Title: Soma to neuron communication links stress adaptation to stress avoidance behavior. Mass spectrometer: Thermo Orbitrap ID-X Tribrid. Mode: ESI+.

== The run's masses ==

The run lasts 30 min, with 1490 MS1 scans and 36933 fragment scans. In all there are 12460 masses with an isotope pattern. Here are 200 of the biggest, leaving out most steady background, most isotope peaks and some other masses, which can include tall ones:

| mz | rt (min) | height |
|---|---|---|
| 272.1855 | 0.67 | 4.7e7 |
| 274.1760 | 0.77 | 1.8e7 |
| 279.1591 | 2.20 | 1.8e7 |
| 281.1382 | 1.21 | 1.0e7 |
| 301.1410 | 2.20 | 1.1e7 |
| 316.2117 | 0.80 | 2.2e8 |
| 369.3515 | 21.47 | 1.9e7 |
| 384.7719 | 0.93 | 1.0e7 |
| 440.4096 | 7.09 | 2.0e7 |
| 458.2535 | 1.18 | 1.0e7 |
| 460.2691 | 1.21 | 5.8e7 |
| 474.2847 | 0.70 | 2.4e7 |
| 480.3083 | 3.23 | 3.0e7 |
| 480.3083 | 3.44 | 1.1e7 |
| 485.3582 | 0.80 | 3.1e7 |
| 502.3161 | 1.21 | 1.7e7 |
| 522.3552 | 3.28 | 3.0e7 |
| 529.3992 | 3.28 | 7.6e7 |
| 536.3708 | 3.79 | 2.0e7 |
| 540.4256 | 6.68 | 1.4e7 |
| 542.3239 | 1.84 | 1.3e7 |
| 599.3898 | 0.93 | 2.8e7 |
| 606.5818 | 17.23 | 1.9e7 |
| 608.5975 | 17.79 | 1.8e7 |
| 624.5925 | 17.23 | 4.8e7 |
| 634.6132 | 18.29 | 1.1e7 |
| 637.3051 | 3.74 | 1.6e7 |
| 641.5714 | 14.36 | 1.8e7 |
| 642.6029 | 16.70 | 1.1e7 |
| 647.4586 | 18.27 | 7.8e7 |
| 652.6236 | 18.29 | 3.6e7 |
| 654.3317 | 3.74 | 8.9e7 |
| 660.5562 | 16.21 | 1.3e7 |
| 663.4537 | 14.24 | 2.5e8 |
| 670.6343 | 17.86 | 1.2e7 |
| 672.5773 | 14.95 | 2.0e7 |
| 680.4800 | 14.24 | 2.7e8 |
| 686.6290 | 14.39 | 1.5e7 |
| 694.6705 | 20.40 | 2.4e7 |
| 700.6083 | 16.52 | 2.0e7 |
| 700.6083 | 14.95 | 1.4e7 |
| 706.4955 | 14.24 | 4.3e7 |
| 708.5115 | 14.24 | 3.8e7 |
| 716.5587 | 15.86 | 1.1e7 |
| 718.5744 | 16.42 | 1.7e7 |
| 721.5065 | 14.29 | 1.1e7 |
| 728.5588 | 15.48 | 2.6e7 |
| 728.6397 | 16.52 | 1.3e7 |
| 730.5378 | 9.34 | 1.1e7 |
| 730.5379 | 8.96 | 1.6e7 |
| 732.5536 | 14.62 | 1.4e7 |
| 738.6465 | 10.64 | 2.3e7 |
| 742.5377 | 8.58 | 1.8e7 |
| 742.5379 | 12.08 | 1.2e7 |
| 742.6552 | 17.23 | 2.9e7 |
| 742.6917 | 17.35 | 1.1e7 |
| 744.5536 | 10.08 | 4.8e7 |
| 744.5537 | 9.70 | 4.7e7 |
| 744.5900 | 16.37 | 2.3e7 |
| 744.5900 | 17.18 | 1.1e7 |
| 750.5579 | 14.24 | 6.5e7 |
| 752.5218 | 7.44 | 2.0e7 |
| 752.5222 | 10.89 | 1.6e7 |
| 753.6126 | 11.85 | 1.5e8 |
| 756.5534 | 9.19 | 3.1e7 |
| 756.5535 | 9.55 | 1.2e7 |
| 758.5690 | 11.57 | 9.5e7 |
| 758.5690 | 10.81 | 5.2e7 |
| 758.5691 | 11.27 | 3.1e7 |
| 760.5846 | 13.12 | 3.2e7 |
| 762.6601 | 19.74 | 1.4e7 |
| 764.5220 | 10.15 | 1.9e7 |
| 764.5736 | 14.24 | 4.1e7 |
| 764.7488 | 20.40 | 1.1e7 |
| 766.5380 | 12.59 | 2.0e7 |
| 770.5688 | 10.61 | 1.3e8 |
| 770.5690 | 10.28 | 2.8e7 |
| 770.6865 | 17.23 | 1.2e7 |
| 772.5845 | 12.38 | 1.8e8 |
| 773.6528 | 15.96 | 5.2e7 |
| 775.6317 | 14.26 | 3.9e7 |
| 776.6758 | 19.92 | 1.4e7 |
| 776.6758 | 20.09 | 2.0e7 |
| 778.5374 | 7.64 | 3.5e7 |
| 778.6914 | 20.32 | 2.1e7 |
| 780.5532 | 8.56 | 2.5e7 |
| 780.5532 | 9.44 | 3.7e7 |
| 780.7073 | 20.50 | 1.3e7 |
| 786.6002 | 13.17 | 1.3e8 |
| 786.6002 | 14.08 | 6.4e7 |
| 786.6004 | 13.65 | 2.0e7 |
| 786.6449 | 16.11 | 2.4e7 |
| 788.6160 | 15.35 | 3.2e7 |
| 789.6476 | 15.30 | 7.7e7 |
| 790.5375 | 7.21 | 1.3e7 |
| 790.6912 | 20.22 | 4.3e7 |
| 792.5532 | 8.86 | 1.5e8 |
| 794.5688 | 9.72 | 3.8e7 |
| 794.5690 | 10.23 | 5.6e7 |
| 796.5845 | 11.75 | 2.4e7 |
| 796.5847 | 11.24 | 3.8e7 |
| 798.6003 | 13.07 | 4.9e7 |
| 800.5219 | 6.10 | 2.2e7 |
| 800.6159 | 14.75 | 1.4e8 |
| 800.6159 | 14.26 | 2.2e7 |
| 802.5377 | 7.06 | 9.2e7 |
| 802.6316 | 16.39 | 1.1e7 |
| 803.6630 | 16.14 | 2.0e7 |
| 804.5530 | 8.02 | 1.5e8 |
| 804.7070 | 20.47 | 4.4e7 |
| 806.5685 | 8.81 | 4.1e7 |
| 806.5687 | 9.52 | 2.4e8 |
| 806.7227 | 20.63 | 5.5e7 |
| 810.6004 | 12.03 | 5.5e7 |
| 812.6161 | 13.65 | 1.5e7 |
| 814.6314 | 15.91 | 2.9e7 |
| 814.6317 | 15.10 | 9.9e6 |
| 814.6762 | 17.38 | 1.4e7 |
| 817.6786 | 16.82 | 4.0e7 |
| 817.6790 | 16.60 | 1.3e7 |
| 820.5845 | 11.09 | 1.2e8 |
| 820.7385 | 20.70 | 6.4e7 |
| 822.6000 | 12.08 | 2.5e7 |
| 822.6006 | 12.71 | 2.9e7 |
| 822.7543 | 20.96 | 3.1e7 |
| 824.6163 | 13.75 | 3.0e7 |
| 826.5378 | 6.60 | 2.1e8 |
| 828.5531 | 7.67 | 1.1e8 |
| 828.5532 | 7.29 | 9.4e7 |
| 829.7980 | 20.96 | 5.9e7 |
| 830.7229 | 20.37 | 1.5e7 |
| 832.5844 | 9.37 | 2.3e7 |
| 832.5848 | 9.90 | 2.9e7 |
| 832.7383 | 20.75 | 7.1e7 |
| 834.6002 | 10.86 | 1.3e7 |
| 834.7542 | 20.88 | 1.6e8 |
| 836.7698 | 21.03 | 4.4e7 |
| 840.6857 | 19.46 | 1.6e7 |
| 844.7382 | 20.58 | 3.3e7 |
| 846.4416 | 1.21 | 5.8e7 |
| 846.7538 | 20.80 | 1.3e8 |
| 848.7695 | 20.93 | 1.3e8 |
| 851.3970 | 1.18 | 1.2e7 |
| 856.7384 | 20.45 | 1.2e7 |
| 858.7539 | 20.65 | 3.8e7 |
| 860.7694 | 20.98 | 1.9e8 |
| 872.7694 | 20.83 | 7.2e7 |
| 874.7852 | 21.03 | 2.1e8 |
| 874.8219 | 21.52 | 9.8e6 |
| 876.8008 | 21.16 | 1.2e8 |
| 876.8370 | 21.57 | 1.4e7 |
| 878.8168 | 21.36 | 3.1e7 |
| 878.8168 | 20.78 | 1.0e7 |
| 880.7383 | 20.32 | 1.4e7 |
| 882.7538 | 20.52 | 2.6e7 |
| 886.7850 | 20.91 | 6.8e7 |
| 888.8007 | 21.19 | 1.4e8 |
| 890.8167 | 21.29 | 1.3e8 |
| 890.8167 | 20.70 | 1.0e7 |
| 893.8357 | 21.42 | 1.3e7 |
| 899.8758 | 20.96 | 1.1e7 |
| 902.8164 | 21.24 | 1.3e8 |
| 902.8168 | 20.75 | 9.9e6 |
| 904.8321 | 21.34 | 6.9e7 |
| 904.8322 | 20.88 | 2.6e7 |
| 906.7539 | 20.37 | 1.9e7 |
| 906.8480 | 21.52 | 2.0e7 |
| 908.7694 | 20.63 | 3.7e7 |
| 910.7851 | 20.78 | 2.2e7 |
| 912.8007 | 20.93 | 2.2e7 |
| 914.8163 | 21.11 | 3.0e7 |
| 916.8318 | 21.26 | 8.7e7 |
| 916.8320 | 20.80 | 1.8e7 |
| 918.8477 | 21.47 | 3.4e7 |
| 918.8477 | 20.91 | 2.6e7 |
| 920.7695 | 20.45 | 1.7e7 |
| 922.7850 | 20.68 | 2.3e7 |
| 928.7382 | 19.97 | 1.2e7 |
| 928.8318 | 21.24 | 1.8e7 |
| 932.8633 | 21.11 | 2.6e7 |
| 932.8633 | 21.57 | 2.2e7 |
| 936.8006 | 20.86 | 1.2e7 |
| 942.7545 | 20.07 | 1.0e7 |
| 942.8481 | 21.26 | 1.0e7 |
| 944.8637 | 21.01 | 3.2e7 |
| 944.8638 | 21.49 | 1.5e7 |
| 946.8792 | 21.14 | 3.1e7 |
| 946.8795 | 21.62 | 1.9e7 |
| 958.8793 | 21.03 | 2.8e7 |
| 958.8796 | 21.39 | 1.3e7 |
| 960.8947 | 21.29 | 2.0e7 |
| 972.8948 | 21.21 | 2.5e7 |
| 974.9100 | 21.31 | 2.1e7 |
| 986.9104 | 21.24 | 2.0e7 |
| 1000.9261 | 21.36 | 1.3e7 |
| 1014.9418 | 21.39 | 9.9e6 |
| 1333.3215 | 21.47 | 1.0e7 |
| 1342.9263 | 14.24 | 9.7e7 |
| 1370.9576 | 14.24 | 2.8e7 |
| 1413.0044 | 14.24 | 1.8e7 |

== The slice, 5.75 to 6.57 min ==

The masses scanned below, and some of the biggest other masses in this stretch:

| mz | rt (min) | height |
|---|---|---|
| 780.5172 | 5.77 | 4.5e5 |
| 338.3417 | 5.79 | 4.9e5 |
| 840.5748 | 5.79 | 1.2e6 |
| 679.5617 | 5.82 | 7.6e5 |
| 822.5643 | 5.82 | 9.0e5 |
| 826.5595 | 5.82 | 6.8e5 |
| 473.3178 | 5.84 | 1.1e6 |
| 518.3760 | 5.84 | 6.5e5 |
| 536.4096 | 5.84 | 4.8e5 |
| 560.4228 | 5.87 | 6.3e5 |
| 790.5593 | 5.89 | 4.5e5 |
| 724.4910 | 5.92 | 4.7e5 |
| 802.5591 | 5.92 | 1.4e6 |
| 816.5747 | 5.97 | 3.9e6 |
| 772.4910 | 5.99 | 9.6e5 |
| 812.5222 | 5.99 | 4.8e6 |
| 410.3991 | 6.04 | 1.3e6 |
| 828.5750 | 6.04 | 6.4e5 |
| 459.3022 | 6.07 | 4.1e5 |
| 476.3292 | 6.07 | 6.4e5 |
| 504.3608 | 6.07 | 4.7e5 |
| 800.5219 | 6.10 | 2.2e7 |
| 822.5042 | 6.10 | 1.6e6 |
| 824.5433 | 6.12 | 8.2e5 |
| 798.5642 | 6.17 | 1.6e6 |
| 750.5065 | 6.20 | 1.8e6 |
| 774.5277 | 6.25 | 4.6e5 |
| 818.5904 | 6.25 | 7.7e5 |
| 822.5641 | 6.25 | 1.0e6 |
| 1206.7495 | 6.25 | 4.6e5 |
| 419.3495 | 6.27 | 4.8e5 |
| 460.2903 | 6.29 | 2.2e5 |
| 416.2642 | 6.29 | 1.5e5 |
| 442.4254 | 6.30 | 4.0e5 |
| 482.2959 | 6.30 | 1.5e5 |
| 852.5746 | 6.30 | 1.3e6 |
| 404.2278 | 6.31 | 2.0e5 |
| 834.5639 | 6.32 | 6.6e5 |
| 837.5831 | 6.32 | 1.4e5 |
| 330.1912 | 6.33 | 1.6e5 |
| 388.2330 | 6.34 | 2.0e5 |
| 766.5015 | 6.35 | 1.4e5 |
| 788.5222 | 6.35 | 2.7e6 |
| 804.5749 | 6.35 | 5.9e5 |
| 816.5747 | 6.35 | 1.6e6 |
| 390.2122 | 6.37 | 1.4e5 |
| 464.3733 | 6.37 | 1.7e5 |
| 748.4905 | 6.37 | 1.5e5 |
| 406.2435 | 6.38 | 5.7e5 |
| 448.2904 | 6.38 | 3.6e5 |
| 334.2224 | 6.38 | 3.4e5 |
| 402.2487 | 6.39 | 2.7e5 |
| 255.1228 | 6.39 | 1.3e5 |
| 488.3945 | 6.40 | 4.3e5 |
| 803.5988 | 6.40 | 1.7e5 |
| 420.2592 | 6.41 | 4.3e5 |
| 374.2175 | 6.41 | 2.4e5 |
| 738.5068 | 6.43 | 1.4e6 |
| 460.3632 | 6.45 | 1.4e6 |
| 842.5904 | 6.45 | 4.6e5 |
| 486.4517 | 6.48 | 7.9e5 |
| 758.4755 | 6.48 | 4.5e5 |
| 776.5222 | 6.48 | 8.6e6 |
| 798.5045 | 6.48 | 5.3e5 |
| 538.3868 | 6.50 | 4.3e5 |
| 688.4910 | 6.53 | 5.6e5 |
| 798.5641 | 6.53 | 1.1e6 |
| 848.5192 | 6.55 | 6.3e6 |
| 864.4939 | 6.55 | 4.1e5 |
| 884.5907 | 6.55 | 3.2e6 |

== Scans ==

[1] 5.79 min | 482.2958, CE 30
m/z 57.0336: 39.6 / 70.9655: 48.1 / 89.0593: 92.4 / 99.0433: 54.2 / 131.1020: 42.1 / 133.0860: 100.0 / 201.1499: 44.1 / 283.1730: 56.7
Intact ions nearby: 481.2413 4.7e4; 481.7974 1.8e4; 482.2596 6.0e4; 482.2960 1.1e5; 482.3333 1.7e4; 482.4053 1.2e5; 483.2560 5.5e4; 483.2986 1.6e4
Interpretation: Composition C22H44NO10+; not identified further. A better scan would help confirm this. Estimated probability 0.95. The spectrum may be mixed.
Peaks:
57.0336: C3H5O+
89.0593: C4H9O2+
99.0433: C5H7O2+
133.0860: C6H13O3+
201.1499: C14H19N+•

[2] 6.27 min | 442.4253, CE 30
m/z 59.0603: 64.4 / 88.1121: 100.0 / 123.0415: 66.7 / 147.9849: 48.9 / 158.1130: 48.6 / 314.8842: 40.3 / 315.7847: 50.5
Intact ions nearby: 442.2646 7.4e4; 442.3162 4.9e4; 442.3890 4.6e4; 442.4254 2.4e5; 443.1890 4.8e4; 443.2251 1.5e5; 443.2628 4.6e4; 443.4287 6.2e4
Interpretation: Tentative composition C27H56NO3+. Much of the strong signal is not assigned to this ion. The spectrum may be mixed.

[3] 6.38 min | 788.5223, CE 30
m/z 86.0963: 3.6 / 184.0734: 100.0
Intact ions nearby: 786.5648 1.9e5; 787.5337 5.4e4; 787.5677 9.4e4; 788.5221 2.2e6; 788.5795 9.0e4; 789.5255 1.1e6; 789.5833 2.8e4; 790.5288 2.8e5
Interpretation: Tentative composition C45H75NO8P+.
Peaks:
184.0734: C5H15NO4P+

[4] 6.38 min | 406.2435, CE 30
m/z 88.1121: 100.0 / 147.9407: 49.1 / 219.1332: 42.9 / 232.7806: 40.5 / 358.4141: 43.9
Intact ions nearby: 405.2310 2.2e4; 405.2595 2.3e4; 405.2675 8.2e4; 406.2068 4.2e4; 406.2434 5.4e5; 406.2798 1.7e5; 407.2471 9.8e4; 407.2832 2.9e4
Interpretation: Tentative composition C19H36NO8+. A better scan would help confirm this. Much of the strong signal is not assigned to this ion.

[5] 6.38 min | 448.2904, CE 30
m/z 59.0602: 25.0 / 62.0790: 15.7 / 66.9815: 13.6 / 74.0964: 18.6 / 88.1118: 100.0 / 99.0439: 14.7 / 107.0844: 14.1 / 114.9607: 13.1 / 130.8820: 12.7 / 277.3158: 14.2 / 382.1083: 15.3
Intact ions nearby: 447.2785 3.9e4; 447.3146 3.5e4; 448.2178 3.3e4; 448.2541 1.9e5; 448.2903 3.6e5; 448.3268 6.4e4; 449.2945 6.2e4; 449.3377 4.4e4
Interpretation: By mass alone: 99.0439 C5H7O2+, 88.1118 C5H14N+, 74.0964 C4H12N+, 59.0602 C2H7N2+. Formula candidates: C22H42NO8+, score 0.22.

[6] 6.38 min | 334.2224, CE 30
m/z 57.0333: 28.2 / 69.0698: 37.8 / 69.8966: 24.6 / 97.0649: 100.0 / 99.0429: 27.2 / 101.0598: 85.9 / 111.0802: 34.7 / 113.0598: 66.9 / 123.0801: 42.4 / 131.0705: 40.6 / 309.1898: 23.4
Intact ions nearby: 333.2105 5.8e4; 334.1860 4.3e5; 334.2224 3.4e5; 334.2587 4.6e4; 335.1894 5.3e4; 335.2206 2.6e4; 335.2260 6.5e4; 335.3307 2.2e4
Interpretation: Likely formula C16H28O6 ([M+NH4]+, ion C16H32NO6+). Estimated probability 0.73. The spectrum may be mixed.
Peaks:
57.0333: C3H5O+
69.0698: C5H9+
97.0649: C6H9O+
99.0429: C5H7O2+
101.0598: C5H9O2+
111.0802: C7H11O+
113.0598: C6H9O2+
123.0801: C8H11O+
131.0705: C6H11O3+

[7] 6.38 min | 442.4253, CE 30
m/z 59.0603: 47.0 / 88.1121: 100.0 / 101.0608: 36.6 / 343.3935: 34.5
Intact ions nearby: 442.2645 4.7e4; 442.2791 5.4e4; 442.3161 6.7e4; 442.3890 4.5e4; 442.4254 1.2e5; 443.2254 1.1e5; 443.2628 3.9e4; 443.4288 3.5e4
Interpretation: Composition C27H56NO3+; not identified further. The spectrum may be mixed.

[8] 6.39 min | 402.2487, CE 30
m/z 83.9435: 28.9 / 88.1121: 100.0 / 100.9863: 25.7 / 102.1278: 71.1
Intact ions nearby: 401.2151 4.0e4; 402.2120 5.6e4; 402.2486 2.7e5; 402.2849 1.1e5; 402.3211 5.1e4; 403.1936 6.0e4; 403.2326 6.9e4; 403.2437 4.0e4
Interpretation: Tentative composition C20H36NO7+. This ion alone may not settle the call. Estimated probability 0.78.
Peaks:
88.1121: C5H14N+
100.9863: C3HO4+
102.1278: C6H16N+

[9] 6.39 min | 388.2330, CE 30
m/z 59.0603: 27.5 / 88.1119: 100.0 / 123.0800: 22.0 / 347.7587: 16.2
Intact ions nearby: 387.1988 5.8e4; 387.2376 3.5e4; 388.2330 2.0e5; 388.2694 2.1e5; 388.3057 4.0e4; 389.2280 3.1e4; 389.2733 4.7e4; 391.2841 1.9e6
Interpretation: Tentative composition C19H34NO7+. This ion alone may not settle the call. Estimated probability 0.83. The spectrum may be mixed.
Peaks:
88.1119: C5H14N+
123.0800: C8H11O+

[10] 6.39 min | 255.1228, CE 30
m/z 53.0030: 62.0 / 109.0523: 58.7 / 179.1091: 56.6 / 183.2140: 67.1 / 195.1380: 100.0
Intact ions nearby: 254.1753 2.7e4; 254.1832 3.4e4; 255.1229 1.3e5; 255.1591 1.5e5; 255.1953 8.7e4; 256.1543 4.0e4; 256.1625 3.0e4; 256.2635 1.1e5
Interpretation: Tentative composition C13H19O5+. A better scan would help confirm this. Much of the strong signal is not assigned to this ion. The spectrum may be mixed.

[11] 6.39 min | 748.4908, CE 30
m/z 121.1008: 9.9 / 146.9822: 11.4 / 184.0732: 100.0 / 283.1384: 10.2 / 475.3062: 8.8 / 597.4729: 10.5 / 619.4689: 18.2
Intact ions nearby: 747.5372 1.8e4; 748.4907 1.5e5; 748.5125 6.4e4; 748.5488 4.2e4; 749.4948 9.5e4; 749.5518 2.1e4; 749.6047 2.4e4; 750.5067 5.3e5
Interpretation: Tentative composition C40H72NNaO8P+. Estimated probability 0.88. Likely class: Glycerophospholipids. This ion alone may not settle the call.
Peaks:
121.1008: C9H13+
146.9822: C2H5NaO4P+

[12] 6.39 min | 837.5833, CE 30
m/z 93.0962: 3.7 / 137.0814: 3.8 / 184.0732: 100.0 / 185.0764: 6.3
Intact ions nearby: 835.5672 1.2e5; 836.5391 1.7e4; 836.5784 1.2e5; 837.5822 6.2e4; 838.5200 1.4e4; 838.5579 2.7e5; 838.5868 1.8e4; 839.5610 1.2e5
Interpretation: Tentative composition C47H83NO9P+.

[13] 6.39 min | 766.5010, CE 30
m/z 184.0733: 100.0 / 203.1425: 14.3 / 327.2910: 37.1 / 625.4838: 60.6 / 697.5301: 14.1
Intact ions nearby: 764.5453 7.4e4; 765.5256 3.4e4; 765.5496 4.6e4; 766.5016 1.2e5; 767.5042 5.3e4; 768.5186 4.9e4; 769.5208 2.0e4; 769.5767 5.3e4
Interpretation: Tentative composition C42H73NO9P+. Estimated probability 0.59.
Peaks:
184.0733: C5H15NO4P+
203.1425: C14H19O+
327.2910: C23H37N+•

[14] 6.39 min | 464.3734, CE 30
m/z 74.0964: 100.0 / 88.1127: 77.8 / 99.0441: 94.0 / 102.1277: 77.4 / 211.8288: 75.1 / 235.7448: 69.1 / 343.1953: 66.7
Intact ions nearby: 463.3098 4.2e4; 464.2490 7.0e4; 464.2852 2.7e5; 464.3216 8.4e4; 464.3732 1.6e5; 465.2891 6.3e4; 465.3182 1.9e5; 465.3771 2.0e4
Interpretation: Tentative composition C28H50NO4+. Estimated probability 0.78. The spectrum may be mixed.
Peaks:
74.0964: C4H12N+
88.1127: C5H14N+
99.0441: C5H7O2+
102.1277: C6H16N+

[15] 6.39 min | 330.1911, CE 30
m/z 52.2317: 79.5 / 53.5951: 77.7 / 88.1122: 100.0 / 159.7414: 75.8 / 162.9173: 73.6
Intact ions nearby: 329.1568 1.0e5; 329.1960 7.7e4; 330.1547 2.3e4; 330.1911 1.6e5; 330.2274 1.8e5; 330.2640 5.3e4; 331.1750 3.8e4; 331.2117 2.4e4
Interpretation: Composition C16H28NO6+; not identified further. A better scan would help confirm this. Much of the strong signal is not assigned to this ion. The spectrum may be mixed.

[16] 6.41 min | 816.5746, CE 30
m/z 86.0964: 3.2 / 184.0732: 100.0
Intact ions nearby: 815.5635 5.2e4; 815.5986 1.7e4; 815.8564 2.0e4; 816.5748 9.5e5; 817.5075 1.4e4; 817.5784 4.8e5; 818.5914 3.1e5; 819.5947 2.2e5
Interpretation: Tentative composition C44H83NO10P+. Estimated probability 0.81.
Peaks:
184.0732: C5H15NO4P+

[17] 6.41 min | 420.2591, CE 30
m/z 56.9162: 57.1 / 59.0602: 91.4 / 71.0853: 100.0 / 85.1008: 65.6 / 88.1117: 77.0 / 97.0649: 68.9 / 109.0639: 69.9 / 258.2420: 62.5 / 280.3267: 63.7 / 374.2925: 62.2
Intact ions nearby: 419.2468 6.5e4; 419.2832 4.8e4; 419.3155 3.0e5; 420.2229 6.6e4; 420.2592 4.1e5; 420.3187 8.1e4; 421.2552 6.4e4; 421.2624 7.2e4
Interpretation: Tentative composition C20H38NO8+. A better scan would help confirm this. Estimated probability 0.87.
Peaks:
71.0853: C5H11+
85.1008: C6H13+
97.0649: C6H9O+
109.0639: C7H9O+
258.2420: C15H32NO2+ (loss of C5H6O6)

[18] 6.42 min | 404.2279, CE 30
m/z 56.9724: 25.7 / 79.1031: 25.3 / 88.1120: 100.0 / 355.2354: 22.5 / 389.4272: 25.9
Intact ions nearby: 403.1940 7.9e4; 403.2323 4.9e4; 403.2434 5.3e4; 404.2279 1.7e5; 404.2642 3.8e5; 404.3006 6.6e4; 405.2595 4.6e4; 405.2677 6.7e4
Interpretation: By mass alone: 88.1120 C5H14N+. The spectrum may be mixed.

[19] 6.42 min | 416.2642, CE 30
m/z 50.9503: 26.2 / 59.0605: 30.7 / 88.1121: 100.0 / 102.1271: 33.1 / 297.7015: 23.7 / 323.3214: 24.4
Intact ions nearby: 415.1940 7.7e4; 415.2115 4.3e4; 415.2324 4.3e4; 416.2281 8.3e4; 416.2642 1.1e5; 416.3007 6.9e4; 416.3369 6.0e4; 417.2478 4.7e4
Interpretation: By mass alone: 88.1121 C5H14N+, 59.0605 C2H7N2+. The spectrum may be mixed.

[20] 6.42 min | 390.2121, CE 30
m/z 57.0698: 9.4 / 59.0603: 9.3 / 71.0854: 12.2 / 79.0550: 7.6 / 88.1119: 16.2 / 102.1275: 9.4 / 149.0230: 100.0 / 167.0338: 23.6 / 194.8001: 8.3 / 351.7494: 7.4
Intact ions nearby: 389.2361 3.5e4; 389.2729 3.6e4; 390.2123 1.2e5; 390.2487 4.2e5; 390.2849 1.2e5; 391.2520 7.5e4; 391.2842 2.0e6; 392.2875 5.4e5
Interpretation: By mass alone: 102.1275 C6H16N+, 88.1119 C5H14N+, 71.0854 C5H11+, 59.0603 C2H7N2+, 57.0698 C4H9+. The spectrum may be mixed.

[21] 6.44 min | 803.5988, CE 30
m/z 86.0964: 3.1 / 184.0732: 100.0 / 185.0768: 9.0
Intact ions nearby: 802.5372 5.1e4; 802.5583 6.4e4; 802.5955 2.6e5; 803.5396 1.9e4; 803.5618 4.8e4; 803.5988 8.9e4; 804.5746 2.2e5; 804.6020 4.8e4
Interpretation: Likely the lipid PC 36:2;O (C44H84NO9P, [M+H]+). The selected precursor is its M+1 isotope peak. Estimated probability 0.87.

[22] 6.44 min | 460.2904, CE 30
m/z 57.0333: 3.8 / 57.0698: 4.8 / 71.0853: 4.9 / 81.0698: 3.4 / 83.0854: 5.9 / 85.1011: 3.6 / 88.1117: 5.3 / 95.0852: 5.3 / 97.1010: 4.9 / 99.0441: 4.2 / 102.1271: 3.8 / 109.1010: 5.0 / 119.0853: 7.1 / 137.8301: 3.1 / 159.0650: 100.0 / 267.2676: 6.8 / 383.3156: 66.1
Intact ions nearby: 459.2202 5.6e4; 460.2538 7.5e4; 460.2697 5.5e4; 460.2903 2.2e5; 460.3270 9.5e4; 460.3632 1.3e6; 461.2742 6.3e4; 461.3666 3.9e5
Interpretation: By mass alone: 159.0650 C7H11O4+, 119.0853 C9H11+, 95.0852 C7H11+, 88.1117 C5H14N+, 83.0854 C6H11+. The spectrum may be mixed.

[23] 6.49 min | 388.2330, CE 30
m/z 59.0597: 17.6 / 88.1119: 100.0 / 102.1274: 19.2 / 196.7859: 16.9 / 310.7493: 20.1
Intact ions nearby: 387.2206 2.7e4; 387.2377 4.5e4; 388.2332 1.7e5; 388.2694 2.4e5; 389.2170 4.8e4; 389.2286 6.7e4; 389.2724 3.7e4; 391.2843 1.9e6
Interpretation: Tentative composition C19H34NO7+. This ion alone may not settle the call. Estimated probability 0.78. The spectrum may be mixed.
Peaks:
88.1119: C5H14N+
102.1274: C6H16N+

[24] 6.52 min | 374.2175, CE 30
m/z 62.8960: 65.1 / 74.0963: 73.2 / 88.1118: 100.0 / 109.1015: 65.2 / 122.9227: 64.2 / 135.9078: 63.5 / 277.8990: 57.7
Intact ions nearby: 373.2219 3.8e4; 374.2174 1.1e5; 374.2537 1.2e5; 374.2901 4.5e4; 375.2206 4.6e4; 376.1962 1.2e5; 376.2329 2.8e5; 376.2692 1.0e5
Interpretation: Tentative composition C18H32NO7+. A better scan would help confirm this. Much of the strong signal is not assigned to this ion. The spectrum may be mixed.

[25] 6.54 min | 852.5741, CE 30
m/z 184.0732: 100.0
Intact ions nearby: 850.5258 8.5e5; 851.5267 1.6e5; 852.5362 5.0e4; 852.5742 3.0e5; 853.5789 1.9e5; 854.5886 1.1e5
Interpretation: Composition C47H83NO10P+; not identified further. Estimated probability 0.98.
Peaks:
184.0732: C5H15NO4P+

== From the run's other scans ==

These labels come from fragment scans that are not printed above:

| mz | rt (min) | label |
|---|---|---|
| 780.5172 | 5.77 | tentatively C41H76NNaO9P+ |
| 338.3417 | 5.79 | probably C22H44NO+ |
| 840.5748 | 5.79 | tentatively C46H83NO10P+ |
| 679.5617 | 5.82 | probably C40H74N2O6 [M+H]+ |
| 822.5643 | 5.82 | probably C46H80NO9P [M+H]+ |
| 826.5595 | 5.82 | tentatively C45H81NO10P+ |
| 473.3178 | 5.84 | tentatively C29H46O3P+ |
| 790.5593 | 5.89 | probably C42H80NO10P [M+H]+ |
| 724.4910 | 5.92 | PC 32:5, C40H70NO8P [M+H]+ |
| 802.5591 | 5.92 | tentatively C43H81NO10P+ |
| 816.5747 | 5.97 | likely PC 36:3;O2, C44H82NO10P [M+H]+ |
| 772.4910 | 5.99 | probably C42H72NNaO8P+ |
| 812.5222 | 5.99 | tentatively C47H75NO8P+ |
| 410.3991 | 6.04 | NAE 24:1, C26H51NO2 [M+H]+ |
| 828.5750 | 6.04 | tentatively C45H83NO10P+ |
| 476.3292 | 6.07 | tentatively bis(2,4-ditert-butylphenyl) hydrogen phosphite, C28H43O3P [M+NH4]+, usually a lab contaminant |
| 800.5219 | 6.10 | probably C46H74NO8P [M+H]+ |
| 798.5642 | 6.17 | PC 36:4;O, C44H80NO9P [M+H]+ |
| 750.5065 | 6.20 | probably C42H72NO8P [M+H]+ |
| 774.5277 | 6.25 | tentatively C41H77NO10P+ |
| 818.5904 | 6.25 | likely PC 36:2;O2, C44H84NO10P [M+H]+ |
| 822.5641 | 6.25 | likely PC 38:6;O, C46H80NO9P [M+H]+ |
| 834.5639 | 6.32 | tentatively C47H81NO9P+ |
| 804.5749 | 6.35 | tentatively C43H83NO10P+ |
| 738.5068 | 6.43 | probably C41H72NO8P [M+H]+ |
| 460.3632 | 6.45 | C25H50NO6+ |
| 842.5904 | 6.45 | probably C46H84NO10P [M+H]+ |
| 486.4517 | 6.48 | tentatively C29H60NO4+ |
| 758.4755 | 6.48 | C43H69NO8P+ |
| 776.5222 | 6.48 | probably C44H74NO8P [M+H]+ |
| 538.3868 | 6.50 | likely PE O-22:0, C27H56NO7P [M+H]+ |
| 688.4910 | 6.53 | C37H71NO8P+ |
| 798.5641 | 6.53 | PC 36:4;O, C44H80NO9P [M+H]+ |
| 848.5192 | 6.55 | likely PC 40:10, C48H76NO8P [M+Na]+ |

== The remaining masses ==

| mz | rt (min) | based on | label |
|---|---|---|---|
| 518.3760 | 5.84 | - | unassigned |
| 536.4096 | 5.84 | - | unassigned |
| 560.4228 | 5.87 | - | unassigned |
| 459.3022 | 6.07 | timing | probably [M+H]+ of the molecule that gives 476.3292 (C28H43O3P), usually a lab contaminant |
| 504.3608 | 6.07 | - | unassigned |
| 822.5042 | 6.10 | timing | probably [M+Na]+ of the molecule that gives 800.5219 (C46H74NO8P) |
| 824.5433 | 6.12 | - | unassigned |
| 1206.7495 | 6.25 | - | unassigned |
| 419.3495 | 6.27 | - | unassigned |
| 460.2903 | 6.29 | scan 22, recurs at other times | unassigned (perhaps background, or a peak's tail) |
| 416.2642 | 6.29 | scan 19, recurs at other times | unassigned (perhaps background, or a peak's tail) |
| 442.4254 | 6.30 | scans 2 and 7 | tentatively C27H56NO3+ (the spectrum may be mixed) |
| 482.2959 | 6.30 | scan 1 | probably C22H44NO10+ (the spectrum may be mixed) |
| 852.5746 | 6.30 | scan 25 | C47H83NO10P+ |
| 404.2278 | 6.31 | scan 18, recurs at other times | unassigned (perhaps background, or a peak's tail) |
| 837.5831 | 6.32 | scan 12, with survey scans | probably an isotope peak of 836.5795 |
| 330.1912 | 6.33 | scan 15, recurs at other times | probably C16H28NO6+ (the spectrum may be mixed) (perhaps background, or a peak's tail) |
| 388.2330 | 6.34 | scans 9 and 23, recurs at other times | tentatively C19H34NO7+ (the spectrum may be mixed) (perhaps background, or a peak's tail) |
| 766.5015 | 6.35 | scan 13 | tentatively C42H73NO9P+ |
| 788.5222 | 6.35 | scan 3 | tentatively C45H75NO8P+ |
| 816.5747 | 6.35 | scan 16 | tentatively C44H83NO10P+ |
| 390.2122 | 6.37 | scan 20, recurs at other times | unassigned (perhaps background, or a peak's tail) |
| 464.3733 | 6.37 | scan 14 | tentatively C28H50NO4+ (the spectrum may be mixed) |
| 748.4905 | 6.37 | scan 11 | tentatively C40H72NNaO8P+ |
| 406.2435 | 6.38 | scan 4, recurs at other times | tentatively C19H36NO8+ (the spectrum may be mixed) (perhaps background, or a peak's tail) |
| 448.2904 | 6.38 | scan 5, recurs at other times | unassigned (perhaps background, or a peak's tail) |
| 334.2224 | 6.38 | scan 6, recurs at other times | probably C16H28O6 [M+NH4]+ (the spectrum may be mixed) (perhaps background, or a peak's tail) |
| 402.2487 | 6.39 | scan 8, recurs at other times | tentatively C20H36NO7+ (perhaps background, or a peak's tail) |
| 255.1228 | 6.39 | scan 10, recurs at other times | tentatively C13H19O5+ (the spectrum may be mixed) (perhaps background, or a peak's tail) |
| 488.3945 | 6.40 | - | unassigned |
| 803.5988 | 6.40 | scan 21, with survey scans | probably an isotope peak of 802.5957 |
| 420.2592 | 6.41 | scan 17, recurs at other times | tentatively C20H38NO8+ (perhaps background, or a peak's tail) |
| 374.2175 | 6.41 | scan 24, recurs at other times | tentatively C18H32NO7+ (the spectrum may be mixed) (perhaps background, or a peak's tail) |
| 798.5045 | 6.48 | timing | probably [M+Na]+ of the molecule that gives 776.5222 (C44H74NO8P) |
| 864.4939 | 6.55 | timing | probably [M+K]+ of the molecule that gives 848.5192 (likely PC 40:10) |
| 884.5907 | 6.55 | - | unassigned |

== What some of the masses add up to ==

- At 6.07 min, 2 masses probably come from one molecule, tentatively bis(2,4-ditert-butylphenyl) hydrogen phosphite (C28H43O3P), usually a lab contaminant: 476.3292 [M+NH4]+ and 459.3022 [M+H]+.
- At 6.10 min, 2 masses probably come from one molecule, C46H74NO8P: 800.5219 [M+H]+ and 822.5042 [M+Na]+.
- At 6.48 min, 2 masses probably come from one molecule, C44H74NO8P: 776.5222 [M+H]+ and 798.5045 [M+Na]+.
- At 6.55 min, 2 masses probably come from one molecule, likely PC 40:10 (C48H76NO8P): 848.5192 [M+Na]+ and 864.4939 [M+K]+.